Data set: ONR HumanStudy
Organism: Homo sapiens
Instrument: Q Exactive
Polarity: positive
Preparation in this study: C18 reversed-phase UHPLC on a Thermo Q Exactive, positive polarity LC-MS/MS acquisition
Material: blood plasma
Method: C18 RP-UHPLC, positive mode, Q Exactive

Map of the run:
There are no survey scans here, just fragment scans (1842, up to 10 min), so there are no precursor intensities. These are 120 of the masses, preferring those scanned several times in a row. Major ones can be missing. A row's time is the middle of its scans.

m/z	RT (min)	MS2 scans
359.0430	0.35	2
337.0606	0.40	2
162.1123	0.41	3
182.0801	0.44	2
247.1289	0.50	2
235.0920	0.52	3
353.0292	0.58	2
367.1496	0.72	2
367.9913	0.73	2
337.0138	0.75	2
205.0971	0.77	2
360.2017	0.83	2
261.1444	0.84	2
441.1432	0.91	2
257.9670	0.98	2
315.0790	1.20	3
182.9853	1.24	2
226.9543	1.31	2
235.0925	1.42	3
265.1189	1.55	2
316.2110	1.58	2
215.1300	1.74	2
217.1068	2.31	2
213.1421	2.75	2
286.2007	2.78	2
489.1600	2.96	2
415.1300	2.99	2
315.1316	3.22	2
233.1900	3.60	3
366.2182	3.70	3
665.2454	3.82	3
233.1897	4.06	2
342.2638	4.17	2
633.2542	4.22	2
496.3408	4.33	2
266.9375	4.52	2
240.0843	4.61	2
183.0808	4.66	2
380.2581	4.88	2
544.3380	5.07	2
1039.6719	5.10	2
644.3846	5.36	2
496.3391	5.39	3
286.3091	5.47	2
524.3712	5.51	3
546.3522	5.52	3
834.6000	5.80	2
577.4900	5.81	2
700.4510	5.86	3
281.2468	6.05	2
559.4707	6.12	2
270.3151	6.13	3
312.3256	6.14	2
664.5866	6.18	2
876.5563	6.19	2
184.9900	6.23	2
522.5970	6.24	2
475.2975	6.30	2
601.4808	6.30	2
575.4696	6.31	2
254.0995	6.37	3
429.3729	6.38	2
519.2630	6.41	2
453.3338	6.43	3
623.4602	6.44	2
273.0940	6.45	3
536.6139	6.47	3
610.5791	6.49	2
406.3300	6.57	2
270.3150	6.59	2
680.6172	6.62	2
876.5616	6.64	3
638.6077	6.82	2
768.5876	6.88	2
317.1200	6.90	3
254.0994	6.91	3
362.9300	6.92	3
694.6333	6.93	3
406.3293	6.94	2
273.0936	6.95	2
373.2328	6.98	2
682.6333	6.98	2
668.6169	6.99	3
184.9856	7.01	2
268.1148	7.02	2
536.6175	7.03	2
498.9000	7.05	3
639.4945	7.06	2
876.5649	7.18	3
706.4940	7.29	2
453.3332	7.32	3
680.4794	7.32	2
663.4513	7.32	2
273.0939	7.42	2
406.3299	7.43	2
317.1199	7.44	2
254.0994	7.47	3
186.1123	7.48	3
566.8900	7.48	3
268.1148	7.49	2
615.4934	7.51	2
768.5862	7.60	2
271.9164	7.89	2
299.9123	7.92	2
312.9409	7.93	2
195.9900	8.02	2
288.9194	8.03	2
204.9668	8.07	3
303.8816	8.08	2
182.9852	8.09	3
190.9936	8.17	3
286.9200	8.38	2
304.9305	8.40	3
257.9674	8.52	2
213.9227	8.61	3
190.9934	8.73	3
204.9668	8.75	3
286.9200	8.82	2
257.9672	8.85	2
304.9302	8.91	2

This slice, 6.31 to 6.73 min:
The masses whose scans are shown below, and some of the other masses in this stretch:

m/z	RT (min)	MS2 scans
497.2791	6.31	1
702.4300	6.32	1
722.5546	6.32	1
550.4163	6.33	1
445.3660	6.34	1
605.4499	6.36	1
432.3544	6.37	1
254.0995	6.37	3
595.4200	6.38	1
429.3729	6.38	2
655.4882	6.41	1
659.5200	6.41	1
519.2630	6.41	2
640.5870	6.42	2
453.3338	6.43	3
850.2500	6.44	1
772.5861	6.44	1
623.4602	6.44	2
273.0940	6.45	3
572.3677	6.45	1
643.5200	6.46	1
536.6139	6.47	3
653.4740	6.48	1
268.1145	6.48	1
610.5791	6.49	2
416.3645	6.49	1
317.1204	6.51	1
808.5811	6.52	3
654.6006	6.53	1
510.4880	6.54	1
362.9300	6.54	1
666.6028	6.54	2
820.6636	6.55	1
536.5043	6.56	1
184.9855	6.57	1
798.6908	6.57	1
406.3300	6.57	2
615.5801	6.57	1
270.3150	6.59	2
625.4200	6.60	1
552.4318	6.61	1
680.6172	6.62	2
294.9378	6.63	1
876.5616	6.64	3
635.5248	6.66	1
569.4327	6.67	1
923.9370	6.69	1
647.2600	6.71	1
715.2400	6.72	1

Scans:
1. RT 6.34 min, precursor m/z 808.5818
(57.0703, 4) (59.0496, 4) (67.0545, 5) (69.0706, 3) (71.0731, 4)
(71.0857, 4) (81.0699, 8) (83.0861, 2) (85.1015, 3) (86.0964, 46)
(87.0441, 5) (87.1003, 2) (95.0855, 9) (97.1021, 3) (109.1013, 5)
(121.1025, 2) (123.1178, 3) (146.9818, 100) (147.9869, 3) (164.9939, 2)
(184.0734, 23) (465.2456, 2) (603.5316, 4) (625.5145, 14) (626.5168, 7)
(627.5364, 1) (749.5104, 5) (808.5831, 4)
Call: Best ion formula, uncertain: C44H84NNaO8P+. Likely class: Glycerophospholipids.
Annotated peaks:
- 57.0703 = C4H9+
- 59.0496 = C3H7O+
- 67.0545 = C5H7+
- 81.0699 = C6H9+
- 86.0964 = C5H12N+
- 87.0441 = C4H7O2+
- 95.0855 = C7H11+
- 109.1013 = C8H13+
- 146.9818 = C2H5NaO4P+
- 749.5104 = C41H75NaO8P+ loss of C3H9N
- 808.5831 = C44H84NNaO8P+ precursor

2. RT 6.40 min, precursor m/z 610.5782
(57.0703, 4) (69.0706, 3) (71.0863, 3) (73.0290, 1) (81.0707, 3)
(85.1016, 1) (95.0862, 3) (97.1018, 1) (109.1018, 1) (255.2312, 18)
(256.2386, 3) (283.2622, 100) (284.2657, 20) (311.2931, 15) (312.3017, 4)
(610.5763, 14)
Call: Composition C38H76NO4+; not identified further.
Annotated peaks:
- 57.0703 = C4H9+
- 255.2312 = C16H31O2+
- 283.2622 = C18H35O2+
- 311.2931 = C20H39O2+
- 610.5763 = C38H76NO4+ precursor

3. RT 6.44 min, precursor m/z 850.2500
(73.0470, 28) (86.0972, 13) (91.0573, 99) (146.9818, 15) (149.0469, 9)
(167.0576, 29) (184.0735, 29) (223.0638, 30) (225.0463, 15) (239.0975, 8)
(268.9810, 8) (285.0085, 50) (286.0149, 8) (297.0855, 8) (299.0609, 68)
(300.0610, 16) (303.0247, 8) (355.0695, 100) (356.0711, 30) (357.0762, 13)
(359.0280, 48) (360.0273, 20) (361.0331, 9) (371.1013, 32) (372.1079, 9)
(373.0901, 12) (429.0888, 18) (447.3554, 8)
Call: Likely siloxane background ion.

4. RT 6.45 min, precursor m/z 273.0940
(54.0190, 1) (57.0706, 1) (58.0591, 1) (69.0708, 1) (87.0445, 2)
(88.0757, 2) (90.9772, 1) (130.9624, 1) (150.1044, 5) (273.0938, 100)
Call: Best ion formula, uncertain: C10H18NaO7+. This ion alone may not settle the call.
Annotated peaks:
- 57.0706 = C4H9+
- 69.0708 = C5H9+
- 87.0445 = C4H7O2+
- 273.0938 = C10H18NaO7+ precursor

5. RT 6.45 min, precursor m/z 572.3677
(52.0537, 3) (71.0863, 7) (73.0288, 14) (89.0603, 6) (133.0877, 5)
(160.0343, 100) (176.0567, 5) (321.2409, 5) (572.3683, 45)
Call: Fragments with one fitting formula: 89.0603 C4H9O2+, 73.0288 C3H5O2+, 71.0863 C5H11+. Ranked ion formulas (unconfirmed): C28H56NNaO7P+, score 0.24.

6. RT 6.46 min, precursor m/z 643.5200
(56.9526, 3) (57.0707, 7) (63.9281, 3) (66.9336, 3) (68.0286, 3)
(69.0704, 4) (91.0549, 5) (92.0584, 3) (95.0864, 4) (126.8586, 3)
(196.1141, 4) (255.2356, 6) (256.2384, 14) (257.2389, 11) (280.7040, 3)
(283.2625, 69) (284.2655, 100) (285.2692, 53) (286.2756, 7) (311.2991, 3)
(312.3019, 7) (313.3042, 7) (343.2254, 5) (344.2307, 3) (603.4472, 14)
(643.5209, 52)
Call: Fragments with one fitting formula: 91.0549 C7H7+, 57.0707 C4H9+.

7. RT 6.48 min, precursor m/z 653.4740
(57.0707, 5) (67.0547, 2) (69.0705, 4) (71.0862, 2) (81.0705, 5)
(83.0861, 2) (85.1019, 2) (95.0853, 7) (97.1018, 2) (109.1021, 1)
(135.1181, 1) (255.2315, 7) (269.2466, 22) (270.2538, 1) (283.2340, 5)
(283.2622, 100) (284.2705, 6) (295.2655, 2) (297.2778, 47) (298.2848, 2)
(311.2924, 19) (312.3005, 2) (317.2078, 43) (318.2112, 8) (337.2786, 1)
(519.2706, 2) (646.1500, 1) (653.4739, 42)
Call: Best ion formula, uncertain: C39H66NaO6+.
Annotated peaks:
- 57.0707 = C4H9+
- 69.0705 = C5H9+
- 81.0705 = C6H9+
- 95.0853 = C7H11+
- 255.2315 = C16H31O2+
- 269.2466 = C17H33O2+
- 283.2622 = C18H35O2+
- 297.2778 = C19H37O2+
- 311.2924 = C20H39O2+
- 317.2078 = C18H30NaO3+
- 653.4739 = C39H66NaO6+ precursor

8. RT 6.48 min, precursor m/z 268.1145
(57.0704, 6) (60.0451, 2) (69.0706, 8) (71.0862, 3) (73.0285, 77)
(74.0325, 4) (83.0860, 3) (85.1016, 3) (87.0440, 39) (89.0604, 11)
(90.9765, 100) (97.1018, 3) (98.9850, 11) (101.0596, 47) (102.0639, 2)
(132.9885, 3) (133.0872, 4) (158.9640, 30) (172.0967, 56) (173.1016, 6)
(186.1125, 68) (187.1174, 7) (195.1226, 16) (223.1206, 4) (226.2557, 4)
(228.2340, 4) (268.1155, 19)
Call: Fragments with one fitting formula: 89.0604 C4H9O2+, 87.0440 C4H7O2+, 73.0285 C3H5O2+, 69.0706 C5H9+, 57.0704 C4H9+.

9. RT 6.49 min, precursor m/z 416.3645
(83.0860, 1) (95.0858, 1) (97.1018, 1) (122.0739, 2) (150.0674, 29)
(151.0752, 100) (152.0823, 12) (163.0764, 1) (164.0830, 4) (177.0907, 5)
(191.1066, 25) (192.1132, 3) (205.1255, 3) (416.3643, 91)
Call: Ranked ion formulas (unconfirmed): C24H51NO2P+, score 0.10.

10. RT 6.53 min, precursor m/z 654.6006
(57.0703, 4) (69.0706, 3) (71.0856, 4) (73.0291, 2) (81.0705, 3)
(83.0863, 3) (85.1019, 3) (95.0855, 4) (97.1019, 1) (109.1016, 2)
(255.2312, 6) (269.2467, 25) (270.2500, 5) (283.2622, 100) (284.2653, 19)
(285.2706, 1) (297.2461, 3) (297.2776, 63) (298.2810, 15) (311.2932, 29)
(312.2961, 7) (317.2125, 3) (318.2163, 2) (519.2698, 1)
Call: Best ion formula, uncertain: C40H80NO5+.
Annotated peaks:
- 57.0703 = C4H9+
- 71.0856 = C5H11+
- 255.2312 = C16H31O2+
- 269.2467 = C17H33O2+
- 283.2622 = C18H35O2+
- 297.2776 = C19H37O2+
- 311.2932 = C20H39O2+

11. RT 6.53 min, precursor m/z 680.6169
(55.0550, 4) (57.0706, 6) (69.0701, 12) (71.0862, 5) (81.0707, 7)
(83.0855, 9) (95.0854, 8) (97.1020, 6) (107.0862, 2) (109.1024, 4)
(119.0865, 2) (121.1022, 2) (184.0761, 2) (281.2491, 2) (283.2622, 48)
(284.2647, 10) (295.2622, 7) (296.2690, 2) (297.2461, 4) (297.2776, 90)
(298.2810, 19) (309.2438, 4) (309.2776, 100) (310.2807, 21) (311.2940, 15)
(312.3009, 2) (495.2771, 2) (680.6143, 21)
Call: Ranked ion formulas (unconfirmed): C42H82NO5+, score 0.78. The first would be C42H78O5 as [M+NH4]+. Under C42H82NO5+: peaks explained: 311.2940 C20H39O2+, 309.2776 C20H37O2+, 309.2438 C19H33O3+, 297.2776 C19H37O2+, 295.2622 C19H35O2+, 283.2622 C18H35O2+, 97.1020 C7H13+, 95.0854 C7H11+, 83.0855 C6H11+, 81.0707 C6H9+, 71.0862 C5H11+, 69.0701 C5H9+, 57.0706 C4H9+.

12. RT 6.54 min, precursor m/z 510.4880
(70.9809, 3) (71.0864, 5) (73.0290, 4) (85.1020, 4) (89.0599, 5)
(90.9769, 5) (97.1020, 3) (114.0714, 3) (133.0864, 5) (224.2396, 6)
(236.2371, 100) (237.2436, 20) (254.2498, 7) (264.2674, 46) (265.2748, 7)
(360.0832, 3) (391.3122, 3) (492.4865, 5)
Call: A weak lead: Cer 32:1;O2, C32H63NO3, [M+H]+.
Annotated peaks:
- 71.0864 = C5H11+
- 236.2371 = C16H30N+
- 264.2674 = C18H34N+

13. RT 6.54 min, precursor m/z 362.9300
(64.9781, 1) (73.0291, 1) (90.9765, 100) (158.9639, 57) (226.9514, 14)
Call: Likely salt cluster ion.

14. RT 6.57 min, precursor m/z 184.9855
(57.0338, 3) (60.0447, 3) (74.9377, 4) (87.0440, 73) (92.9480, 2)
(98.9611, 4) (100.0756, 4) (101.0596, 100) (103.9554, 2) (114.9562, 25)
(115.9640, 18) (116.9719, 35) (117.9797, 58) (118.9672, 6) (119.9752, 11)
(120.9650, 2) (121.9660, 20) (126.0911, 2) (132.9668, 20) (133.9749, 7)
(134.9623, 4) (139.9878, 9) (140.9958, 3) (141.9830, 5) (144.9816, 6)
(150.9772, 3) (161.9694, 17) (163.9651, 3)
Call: Likely inorganic or metal-containing ion.

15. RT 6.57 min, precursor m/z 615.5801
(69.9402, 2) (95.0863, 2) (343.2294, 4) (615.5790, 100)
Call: Composition C38H76N2NaO2+; not identified further. This ion alone may not settle the call.

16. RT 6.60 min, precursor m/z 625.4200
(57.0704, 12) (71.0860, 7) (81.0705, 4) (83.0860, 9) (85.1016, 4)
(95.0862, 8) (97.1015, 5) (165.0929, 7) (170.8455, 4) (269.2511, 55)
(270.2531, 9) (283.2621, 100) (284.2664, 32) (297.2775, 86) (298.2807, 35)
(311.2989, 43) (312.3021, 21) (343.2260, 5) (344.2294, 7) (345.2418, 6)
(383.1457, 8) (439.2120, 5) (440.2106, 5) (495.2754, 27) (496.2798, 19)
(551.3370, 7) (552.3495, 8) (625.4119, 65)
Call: Fragments with one fitting formula: 97.1015 C7H13+, 95.0862 C7H11+, 83.0860 C6H11+, 71.0860 C5H11+, 57.0704 C4H9+.

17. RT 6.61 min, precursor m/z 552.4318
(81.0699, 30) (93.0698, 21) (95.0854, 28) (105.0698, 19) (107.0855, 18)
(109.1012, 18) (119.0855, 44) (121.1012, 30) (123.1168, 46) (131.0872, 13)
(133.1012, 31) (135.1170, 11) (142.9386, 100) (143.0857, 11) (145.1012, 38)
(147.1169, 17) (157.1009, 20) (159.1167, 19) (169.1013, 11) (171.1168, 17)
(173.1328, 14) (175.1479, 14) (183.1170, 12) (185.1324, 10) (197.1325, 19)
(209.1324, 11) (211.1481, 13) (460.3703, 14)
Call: Fragments with one fitting formula: 173.1328 C13H17+, 171.1168 C13H15+, 169.1013 C13H13+, 159.1167 C12H15+, 157.1009 C12H13+, 147.1169 C11H15+, 145.1012 C11H13+, 143.0857 C11H11+, 135.1170 C10H15+, 133.1012 C10H13+, 123.1168 C9H15+, 121.1012 C9H13+, 119.0855 C9H11+, 109.1012 C8H13+, 107.0855 C8H11+, 105.0698 C8H9+, 95.0854 C7H11+, 93.0698 C7H9+, 81.0699 C6H9+.

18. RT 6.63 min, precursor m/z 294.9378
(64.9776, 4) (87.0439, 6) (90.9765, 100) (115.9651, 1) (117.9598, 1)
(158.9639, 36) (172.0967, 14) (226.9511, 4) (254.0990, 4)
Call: Likely salt cluster ion.

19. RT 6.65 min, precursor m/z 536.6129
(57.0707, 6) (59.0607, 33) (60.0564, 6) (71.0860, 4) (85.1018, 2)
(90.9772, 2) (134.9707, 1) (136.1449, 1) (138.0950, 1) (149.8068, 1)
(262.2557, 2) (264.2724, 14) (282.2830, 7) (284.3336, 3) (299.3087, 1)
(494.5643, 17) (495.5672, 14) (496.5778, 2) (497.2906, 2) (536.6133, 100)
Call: Best ion formula, uncertain: C37H78N+.

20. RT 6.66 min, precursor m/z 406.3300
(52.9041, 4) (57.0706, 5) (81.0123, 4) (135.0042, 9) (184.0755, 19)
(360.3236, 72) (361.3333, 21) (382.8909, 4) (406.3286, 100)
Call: Best ion formula, uncertain: C25H44NO3+. This scan alone may not settle the call.
Annotated peaks:
- 57.0706 = C4H9+
- 360.3236 = C24H42NO+ loss of CH2O2
- 361.3333 = C24H43NO+•
- 406.3286 = C25H44NO3+ precursor
Possible structures for C25H43NO3 [M+H]+ (probability):
- 2-amino-3-(4-hexadecoxyphenyl)propanoic acid, CCCCCCCCCCCCCCCCOc1ccc(CC(N)C(=O)O)cc1 (0.21)
- 2-(hexadecylamino)-3-(4-hydroxyphenyl)propanoic acid, CCCCCCCCCCCCCCCCNC(Cc1ccc(O)cc1)C(=O)O (0.05)
- 2-(1-methyl-4-octadecanoylpyrrol-2-yl)acetic acid, CCCCCCCCCCCCCCCCCC(=O)c1cc(CC(=O)O)n(C)c1 (0.03)
- something else (0.71)

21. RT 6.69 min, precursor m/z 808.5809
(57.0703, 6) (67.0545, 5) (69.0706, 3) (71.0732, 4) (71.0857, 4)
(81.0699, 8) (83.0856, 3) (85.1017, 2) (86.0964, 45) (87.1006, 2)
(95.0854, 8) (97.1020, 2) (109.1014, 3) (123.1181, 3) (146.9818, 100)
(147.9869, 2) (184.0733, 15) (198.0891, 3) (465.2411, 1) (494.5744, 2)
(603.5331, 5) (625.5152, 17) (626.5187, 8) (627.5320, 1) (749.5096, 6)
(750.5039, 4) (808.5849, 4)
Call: C44H84NNaO8P+; most likely C44H84NO8P as [M+Na]+. No structure assigned. Likely class: Glycerophospholipids.
Annotated peaks:
- 57.0703 = C4H9+
- 67.0545 = C5H7+
- 71.0857 = C5H11+
- 81.0699 = C6H9+
- 86.0964 = C5H12N+
- 95.0854 = C7H11+
- 146.9818 = C2H5NaO4P+
- 749.5096 = C41H75NaO8P+ loss of C3H9N
- 808.5849 = C44H84NNaO8P+ precursor

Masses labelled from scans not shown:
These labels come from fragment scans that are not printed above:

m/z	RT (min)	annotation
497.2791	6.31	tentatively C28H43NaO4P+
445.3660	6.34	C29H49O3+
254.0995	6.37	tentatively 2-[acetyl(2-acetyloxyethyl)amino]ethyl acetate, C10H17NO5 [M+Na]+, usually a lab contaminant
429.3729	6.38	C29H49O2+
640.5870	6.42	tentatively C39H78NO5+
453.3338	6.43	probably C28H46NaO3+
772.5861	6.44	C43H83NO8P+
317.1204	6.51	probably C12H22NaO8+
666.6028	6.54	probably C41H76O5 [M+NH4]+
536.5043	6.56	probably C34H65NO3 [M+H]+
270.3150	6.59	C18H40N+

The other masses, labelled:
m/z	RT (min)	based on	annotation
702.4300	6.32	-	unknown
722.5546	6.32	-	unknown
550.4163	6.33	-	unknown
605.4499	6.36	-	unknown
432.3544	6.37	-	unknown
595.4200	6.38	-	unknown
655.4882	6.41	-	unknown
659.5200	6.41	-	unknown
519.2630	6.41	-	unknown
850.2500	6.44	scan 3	probably a siloxane background ion
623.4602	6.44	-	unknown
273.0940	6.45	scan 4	tentatively C10H18NaO7+
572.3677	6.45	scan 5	unknown
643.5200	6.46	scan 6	unknown
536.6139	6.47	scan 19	tentatively C37H78N+
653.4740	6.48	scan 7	tentatively C39H66NaO6+
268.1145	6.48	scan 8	unknown
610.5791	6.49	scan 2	C38H76NO4+
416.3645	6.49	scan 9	unknown
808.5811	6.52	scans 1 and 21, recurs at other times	probably C44H84NO8P [M+Na]+ (perhaps background, or a peak's tail)
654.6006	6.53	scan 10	tentatively C40H80NO5+
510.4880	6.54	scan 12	tentatively Cer 32:1;O2, C32H63NO3 [M+H]+
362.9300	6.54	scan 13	probably a salt cluster ion
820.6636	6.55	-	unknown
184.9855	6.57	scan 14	probably an inorganic or metal-containing ion
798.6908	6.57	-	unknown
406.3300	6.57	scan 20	tentatively C25H44NO3+
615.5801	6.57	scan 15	probably C38H76N2NaO2+
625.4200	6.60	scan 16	unknown
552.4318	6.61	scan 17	unknown
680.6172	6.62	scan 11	unknown
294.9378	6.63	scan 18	probably a salt cluster ion
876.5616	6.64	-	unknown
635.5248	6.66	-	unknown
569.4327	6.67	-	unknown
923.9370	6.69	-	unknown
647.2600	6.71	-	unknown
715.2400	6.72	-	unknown